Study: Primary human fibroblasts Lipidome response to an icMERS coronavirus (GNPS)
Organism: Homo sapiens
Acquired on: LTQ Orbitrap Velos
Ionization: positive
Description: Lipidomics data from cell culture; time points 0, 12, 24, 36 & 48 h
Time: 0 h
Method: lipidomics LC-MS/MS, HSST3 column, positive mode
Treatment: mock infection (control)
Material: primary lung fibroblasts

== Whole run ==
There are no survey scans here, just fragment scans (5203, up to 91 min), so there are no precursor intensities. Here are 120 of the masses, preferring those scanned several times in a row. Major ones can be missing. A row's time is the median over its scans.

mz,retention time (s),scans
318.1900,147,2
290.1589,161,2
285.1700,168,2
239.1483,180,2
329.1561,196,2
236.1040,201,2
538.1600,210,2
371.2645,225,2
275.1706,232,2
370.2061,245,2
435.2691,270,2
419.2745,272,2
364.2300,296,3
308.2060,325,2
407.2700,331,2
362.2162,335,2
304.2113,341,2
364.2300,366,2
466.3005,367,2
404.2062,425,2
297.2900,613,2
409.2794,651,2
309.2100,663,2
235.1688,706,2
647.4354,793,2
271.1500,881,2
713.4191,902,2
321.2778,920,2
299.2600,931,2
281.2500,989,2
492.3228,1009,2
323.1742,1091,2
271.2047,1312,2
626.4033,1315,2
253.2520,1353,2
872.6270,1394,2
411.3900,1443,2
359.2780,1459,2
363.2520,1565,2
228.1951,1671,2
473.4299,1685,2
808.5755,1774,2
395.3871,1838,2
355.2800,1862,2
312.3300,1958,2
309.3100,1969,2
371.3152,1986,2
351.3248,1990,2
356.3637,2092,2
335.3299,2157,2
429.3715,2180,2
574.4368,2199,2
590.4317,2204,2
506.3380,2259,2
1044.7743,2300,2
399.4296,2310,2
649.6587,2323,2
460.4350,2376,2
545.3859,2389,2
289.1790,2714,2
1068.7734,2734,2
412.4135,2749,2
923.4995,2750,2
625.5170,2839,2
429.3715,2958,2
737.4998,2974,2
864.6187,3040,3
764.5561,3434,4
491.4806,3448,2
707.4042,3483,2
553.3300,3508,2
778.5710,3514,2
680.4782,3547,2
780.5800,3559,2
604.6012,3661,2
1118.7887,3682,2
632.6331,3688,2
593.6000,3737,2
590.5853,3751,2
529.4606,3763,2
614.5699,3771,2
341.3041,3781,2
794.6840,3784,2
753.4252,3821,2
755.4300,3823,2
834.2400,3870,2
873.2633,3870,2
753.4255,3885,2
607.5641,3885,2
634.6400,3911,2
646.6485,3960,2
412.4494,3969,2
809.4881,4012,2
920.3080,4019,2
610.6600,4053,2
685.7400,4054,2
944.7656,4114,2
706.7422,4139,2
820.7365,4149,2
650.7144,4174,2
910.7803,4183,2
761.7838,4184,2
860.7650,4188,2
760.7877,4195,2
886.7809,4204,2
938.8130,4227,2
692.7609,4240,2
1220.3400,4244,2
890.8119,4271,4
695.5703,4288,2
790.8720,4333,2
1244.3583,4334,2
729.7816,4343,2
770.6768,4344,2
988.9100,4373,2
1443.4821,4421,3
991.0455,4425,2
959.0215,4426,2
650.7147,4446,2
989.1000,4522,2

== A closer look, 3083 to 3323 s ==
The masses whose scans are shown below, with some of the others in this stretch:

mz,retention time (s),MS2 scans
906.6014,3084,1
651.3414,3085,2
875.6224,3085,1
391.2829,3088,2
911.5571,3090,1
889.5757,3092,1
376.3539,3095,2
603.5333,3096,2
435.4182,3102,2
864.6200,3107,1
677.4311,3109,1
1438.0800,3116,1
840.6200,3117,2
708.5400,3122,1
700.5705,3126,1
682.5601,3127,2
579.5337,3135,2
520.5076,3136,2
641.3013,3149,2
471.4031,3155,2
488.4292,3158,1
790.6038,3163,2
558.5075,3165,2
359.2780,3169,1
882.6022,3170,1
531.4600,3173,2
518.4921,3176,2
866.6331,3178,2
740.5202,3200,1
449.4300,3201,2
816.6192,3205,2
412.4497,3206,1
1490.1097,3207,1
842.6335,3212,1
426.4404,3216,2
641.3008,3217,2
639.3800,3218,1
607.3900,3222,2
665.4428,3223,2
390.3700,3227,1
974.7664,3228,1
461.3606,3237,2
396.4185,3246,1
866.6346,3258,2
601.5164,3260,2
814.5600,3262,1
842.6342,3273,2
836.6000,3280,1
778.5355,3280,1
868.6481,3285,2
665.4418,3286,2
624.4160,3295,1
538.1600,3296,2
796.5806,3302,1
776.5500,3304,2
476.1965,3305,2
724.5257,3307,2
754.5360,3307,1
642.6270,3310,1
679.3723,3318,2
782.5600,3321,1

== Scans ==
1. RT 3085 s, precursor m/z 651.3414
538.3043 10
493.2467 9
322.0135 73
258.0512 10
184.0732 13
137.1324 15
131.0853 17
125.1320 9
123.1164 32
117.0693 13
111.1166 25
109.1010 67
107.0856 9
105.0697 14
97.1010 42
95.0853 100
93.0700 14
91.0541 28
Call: Fragments with one fitting formula: 137.1324 C10H17+, 131.0853 C10H11+, 125.1320 C9H17+, 123.1164 C9H15+, 117.0693 C9H9+, 111.1166 C8H15+, 109.1010 C8H13+, 107.0856 C8H11+, 105.0697 C8H9+, 97.1010 C7H13+, 95.0853 C7H11+, 93.0700 C7H9+, 91.0541 C7H7+. Possible markers: 91.0541 (benzyl or tropylium).

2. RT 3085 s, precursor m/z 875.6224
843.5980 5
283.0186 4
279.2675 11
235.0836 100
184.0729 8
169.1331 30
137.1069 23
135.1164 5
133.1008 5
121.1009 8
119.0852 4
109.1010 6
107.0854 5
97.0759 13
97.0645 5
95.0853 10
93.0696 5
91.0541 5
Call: Fragments with one fitting formula: 137.1069 C8H13N2+, 135.1164 C10H15+, 133.1008 C10H13+, 121.1009 C9H13+, 109.1010 C8H13+, 97.0759 C5H9N2+, 95.0853 C7H11+, 93.0696 C7H9+, 91.0541 C7H7+.

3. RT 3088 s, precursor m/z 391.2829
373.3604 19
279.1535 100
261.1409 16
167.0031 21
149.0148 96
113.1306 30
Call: Composition C24H39O4+; not identified further. This scan alone may not settle the call. Some main peaks are unassigned, so the spectrum may be mixed.

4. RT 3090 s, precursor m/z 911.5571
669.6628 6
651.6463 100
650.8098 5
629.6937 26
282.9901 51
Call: Ion formula probably C49H84O13P+. This scan alone may not settle the call.

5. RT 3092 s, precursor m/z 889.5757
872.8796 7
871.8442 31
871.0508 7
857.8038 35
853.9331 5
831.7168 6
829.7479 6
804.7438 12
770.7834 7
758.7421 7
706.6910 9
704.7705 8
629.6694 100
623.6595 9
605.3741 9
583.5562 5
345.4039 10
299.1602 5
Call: Ion formula probably C47H86O13P+. This scan alone may not settle the call. Some main peaks are unassigned, so the spectrum may be mixed.

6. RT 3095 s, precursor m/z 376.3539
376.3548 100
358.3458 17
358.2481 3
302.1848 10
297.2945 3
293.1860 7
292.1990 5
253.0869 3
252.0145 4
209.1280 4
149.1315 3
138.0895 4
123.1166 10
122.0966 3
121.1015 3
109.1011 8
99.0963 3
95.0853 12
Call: Fragments with one fitting formula: 149.1315 C11H17+, 123.1166 C9H15+, 122.0966 C8H12N+, 121.1015 C9H13+, 109.1011 C8H13+, 95.0853 C7H11+.

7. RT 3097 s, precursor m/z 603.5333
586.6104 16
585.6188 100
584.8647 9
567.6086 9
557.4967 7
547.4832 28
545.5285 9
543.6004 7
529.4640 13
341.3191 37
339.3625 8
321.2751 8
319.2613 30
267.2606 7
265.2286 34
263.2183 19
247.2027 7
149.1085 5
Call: Ion formula probably C39H71O4+.

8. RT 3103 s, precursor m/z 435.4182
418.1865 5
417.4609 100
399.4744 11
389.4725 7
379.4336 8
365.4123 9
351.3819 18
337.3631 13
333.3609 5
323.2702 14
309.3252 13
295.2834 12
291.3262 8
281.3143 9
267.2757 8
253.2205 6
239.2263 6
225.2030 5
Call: Composition C29H55O2+; not identified further. This scan alone may not settle the call. Some main peaks are unassigned, so the spectrum may be mixed.

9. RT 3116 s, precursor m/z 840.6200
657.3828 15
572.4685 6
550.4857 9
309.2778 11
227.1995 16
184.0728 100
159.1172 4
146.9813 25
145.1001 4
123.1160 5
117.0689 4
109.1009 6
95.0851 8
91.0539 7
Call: Fragments with one fitting formula: 109.1009 C8H13+, 95.0851 C7H11+, 91.0539 C7H7+.

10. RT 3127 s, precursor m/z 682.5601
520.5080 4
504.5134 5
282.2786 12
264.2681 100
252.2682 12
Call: A weak lead: HexCer 34:1;O2, C40H77NO8, [M+H-H2O]+.
Peak formulas, by exact mass: 252.2682: C17H34N+; 264.2681: C18H34N+; 282.2786: C18H36NO+; 504.5134: C34H66NO+ loss of C6H10O6; 520.5080: C34H66NO2+ loss of C6H10O5

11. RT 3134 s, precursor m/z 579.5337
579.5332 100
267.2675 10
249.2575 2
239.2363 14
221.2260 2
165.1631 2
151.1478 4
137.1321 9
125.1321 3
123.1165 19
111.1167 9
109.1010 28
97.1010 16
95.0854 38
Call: Ion formula probably C37H71O4+.
Peak formulas, by exact mass: 95.0854: C7H11+; 97.1010: C7H13+; 109.1010: C8H13+; 111.1167: C8H15+; 123.1165: C9H15+; 125.1321: C9H17+; 137.1321: C10H17+; 151.1478: C11H19+; 165.1631: C12H21+; 221.2260: C16H29+; 239.2363: C16H31O+; 249.2575: C18H33+; 267.2675: C18H35O+; 579.5332: precursor

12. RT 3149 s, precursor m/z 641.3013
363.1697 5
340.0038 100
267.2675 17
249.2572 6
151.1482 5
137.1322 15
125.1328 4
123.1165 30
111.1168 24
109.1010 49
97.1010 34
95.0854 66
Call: Fragments with one fitting formula: 137.1322 C10H17+, 123.1165 C9H15+, 111.1168 C8H15+, 109.1010 C8H13+, 97.1010 C7H13+, 95.0854 C7H11+.

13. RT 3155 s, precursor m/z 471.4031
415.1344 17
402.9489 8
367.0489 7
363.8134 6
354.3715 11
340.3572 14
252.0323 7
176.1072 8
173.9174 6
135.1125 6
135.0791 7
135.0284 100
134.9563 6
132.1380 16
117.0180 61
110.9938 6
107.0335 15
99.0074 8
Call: Ion formula probably C28H55O5+. This scan alone may not settle the call.
Peak formulas, by exact mass: 99.0074: C4H3O3+; 107.0335: C3H7O4+; 117.0180: C4H5O4+; 135.0284: C4H7O5+
Candidates for C28H54O5 [M+H]+, with the chance of each: didodecyl 2-hydroxybutanedioate, CCCCCCCCCCCCOC(=O)CC(O)C(=O)OCCCCCCCCCCCC 0.10; bis(10-methylundecyl) 2-hydroxybutanedioate, CC(C)CCCCCCCCCOC(=O)CC(O)C(=O)OCCCCCCCCCC(C)C 0.03; bis(2-butyloctyl) 2-hydroxybutanedioate, CCCCCCC(CCCC)COC(=O)CC(O)C(=O)OCC(CCCC)CCCCCC 0.03; not listed 0.84

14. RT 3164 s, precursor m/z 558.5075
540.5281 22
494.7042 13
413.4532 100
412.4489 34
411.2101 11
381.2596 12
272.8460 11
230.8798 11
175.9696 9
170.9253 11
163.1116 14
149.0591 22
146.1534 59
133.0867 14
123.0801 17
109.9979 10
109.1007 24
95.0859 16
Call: Ion formula probably C33H68NO5+.

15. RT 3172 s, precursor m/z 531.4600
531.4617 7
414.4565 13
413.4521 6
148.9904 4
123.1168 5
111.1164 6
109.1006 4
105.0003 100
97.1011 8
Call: Fragments with one fitting formula: 111.1164 C8H15+, 97.1011 C7H13+.

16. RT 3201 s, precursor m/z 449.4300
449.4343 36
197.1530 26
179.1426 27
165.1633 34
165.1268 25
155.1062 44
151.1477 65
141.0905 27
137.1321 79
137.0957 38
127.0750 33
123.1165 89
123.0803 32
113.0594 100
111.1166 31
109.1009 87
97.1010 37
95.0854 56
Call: Fragments with one fitting formula: 165.1633 C12H21+, 151.1477 C11H19+, 137.1321 C10H17+, 123.1165 C9H15+, 123.0803 C8H11O+, 111.1166 C8H15+, 109.1009 C8H13+, 97.1010 C7H13+, 95.0854 C7H11+.

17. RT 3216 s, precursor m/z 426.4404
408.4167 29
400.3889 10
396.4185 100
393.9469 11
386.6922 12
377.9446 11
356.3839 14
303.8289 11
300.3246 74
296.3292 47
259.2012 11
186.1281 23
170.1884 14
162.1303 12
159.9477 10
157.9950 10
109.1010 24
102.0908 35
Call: Fragments with one fitting formula: 109.1010 C8H13+. Candidate ion formulas, none certain: C26H56N3O+ 0.13.

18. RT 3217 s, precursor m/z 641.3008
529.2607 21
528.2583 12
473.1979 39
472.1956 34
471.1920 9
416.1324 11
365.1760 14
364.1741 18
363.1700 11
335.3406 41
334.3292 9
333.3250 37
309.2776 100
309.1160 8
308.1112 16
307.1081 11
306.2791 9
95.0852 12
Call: Fragments with one fitting formula: 95.0852 C7H11+.

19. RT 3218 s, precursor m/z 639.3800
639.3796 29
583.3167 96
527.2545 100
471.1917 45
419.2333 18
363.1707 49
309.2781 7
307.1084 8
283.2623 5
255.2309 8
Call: Precursor loses C4H8 to 583.3167. Candidate ion formulas, none certain: C38H56O6P+ 0.17.

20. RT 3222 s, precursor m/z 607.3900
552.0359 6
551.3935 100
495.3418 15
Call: Ion formula probably C38H56O4P+. This scan alone may not settle the call. Some main peaks are unassigned, so the spectrum may be mixed.

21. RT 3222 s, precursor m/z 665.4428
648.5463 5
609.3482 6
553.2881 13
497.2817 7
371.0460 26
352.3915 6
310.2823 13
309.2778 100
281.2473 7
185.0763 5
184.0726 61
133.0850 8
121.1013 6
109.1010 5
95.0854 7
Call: Fragments with one fitting formula: 121.1013 C9H13+, 109.1010 C8H13+, 95.0854 C7H11+.

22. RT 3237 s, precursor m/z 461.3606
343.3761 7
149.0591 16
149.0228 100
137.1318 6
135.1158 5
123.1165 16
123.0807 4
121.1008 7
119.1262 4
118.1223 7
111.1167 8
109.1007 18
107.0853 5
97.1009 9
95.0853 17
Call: Ion C29H49O4+, likely [M+H]+ of C29H48O4; structure open. Class: Benzene and substituted derivatives.
Peak formulas, by exact mass: 95.0853: C7H11+; 97.1009: C7H13+; 107.0853: C8H11+; 109.1007: C8H13+; 111.1167: C8H15+; 121.1008: C9H13+; 123.0807: C8H11O+; 123.1165: C9H15+; 135.1158: C10H15+; 137.1318: C10H17+; 149.0228: C8H5O3+; 149.0591: C9H9O2+
Candidates for C29H48O4 [M+H]+, with the chance of each: 1-O-decyl 2-O-undecyl benzene-1,2-dicarboxylate, CCCCCCCCCCCOC(=O)c1ccccc1C(=O)OCCCCCCCCCC 0.19; 2-henicosoxycarbonylbenzoic acid, CCCCCCCCCCCCCCCCCCCCCOC(=O)c1ccccc1C(=O)O 0.07; 1-O-decyl 2-O-(9-methyldecyl) benzene-1,2-dicarboxylate, CCCCCCCCCCOC(=O)c1ccccc1C(=O)OCCCCCCCCC(C)C 0.03; not listed 0.71

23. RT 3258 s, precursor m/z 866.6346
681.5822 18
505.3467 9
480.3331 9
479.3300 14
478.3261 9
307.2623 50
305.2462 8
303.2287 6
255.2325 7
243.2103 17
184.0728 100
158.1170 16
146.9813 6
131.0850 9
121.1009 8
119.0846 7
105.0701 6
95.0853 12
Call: Fragments with one fitting formula: 131.0850 C10H11+, 121.1009 C9H13+, 119.0846 C9H11+, 105.0701 C8H9+, 95.0853 C7H11+.

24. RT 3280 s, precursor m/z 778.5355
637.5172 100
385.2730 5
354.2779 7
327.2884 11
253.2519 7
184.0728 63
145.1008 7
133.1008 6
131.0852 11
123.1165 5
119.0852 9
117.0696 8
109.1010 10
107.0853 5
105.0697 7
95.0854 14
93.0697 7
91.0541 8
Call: Composition C44H77NO8P+; not identified further. Class: Glycerophospholipids.
Peak formulas, by exact mass: 91.0541: C7H7+; 93.0697: C7H9+; 95.0854: C7H11+; 105.0697: C8H9+; 107.0853: C8H11+; 109.1010: C8H13+; 117.0696: C9H9+; 119.0852: C9H11+; 123.1165: C9H15+; 131.0852: C10H11+; 133.1008: C10H13+; 145.1008: C11H13+; 184.0728: C5H15NO4P+; 253.2519: C17H33O+; 327.2884: C20H39O3+; 385.2730: C25H37O3+; 637.5172: C42H69O4+ loss of C2H8NO4P

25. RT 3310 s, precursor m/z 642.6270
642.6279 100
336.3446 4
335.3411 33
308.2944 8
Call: Ion C42H80N3O+, likely [M]+ of C42H80N3O; structure open. Class: Fatty Acyls.
Peak formulas, by exact mass: 308.2944: C20H38NO+; 335.3411: C22H43N2+; 642.6279: precursor
Candidates for C42H80N3O [M]+, with the chance of each: CCCCCCCCC=CCCCCCCCCC1=NCC[N+]1(C)CCNC(=O)CCCCCCCC=CCCCCCCCC 0.17; CCCCCCCCC=CCCCCCCCC(=O)NCC[N+]1(CC)CCN=C1CCCCCCCC=CCCCCCCCC 0.17; not listed 0.66

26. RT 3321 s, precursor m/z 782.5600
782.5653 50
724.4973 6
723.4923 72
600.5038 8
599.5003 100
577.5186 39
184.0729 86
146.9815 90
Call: Lipid PC 34:1 (C42H82NO8P, [M+Na]+); chains and positions are not fixed.
Peak formulas, by exact mass: 146.9815: C2H5NaO4P+; 723.4923: C39H73NaO8P+ loss of C3H9N; 782.5653: precursor

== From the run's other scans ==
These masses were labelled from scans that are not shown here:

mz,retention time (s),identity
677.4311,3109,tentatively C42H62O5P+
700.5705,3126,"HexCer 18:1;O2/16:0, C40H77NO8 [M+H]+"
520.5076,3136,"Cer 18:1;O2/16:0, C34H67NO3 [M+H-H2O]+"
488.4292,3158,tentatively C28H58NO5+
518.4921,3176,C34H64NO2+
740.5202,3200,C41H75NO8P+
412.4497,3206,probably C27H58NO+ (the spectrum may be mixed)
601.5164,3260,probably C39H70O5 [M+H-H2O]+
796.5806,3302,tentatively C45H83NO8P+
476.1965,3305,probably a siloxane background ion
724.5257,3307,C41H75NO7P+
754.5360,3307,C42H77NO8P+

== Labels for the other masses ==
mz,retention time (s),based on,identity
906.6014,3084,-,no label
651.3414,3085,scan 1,no label
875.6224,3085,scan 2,no label
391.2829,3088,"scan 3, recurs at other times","probably C24H39O4+ (the spectrum may be mixed) (perhaps background, or a peak's tail)"
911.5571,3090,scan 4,tentatively C49H84O13P+
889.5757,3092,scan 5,tentatively C47H86O13P+ (the spectrum may be mixed)
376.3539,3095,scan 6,no label
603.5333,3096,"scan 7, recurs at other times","tentatively C39H71O4+ (perhaps background, or a peak's tail)"
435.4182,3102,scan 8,probably C29H55O2+ (the spectrum may be mixed)
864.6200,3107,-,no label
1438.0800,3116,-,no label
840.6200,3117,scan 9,no label
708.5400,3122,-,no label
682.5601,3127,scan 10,"tentatively HexCer 34:1;O2, C40H77NO8 [M+H-H2O]+"
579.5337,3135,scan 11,tentatively C37H71O4+
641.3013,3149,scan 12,no label
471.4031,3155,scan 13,tentatively C28H55O5+
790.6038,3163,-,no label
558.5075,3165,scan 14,tentatively C33H68NO5+
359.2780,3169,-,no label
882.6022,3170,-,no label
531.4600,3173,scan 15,no label
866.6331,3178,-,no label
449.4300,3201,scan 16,no label
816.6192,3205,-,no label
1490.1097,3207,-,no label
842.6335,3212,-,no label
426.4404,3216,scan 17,no label
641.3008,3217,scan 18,no label
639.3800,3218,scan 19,no label
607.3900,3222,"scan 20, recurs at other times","tentatively C38H56O4P+ (the spectrum may be mixed) (perhaps background, or a peak's tail)"
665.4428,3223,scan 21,no label
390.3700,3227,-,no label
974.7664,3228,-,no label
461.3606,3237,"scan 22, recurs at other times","probably C29H48O4 [M+H]+ (perhaps background, or a peak's tail)"
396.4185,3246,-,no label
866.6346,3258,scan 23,no label
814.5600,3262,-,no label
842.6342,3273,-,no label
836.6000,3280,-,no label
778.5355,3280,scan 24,C44H77NO8P+
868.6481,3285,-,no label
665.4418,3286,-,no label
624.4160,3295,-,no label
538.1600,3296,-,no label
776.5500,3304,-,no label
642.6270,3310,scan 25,probably C42H80N3O [M]+
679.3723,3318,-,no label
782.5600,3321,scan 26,"PC 34:1, C42H82NO8P [M+Na]+"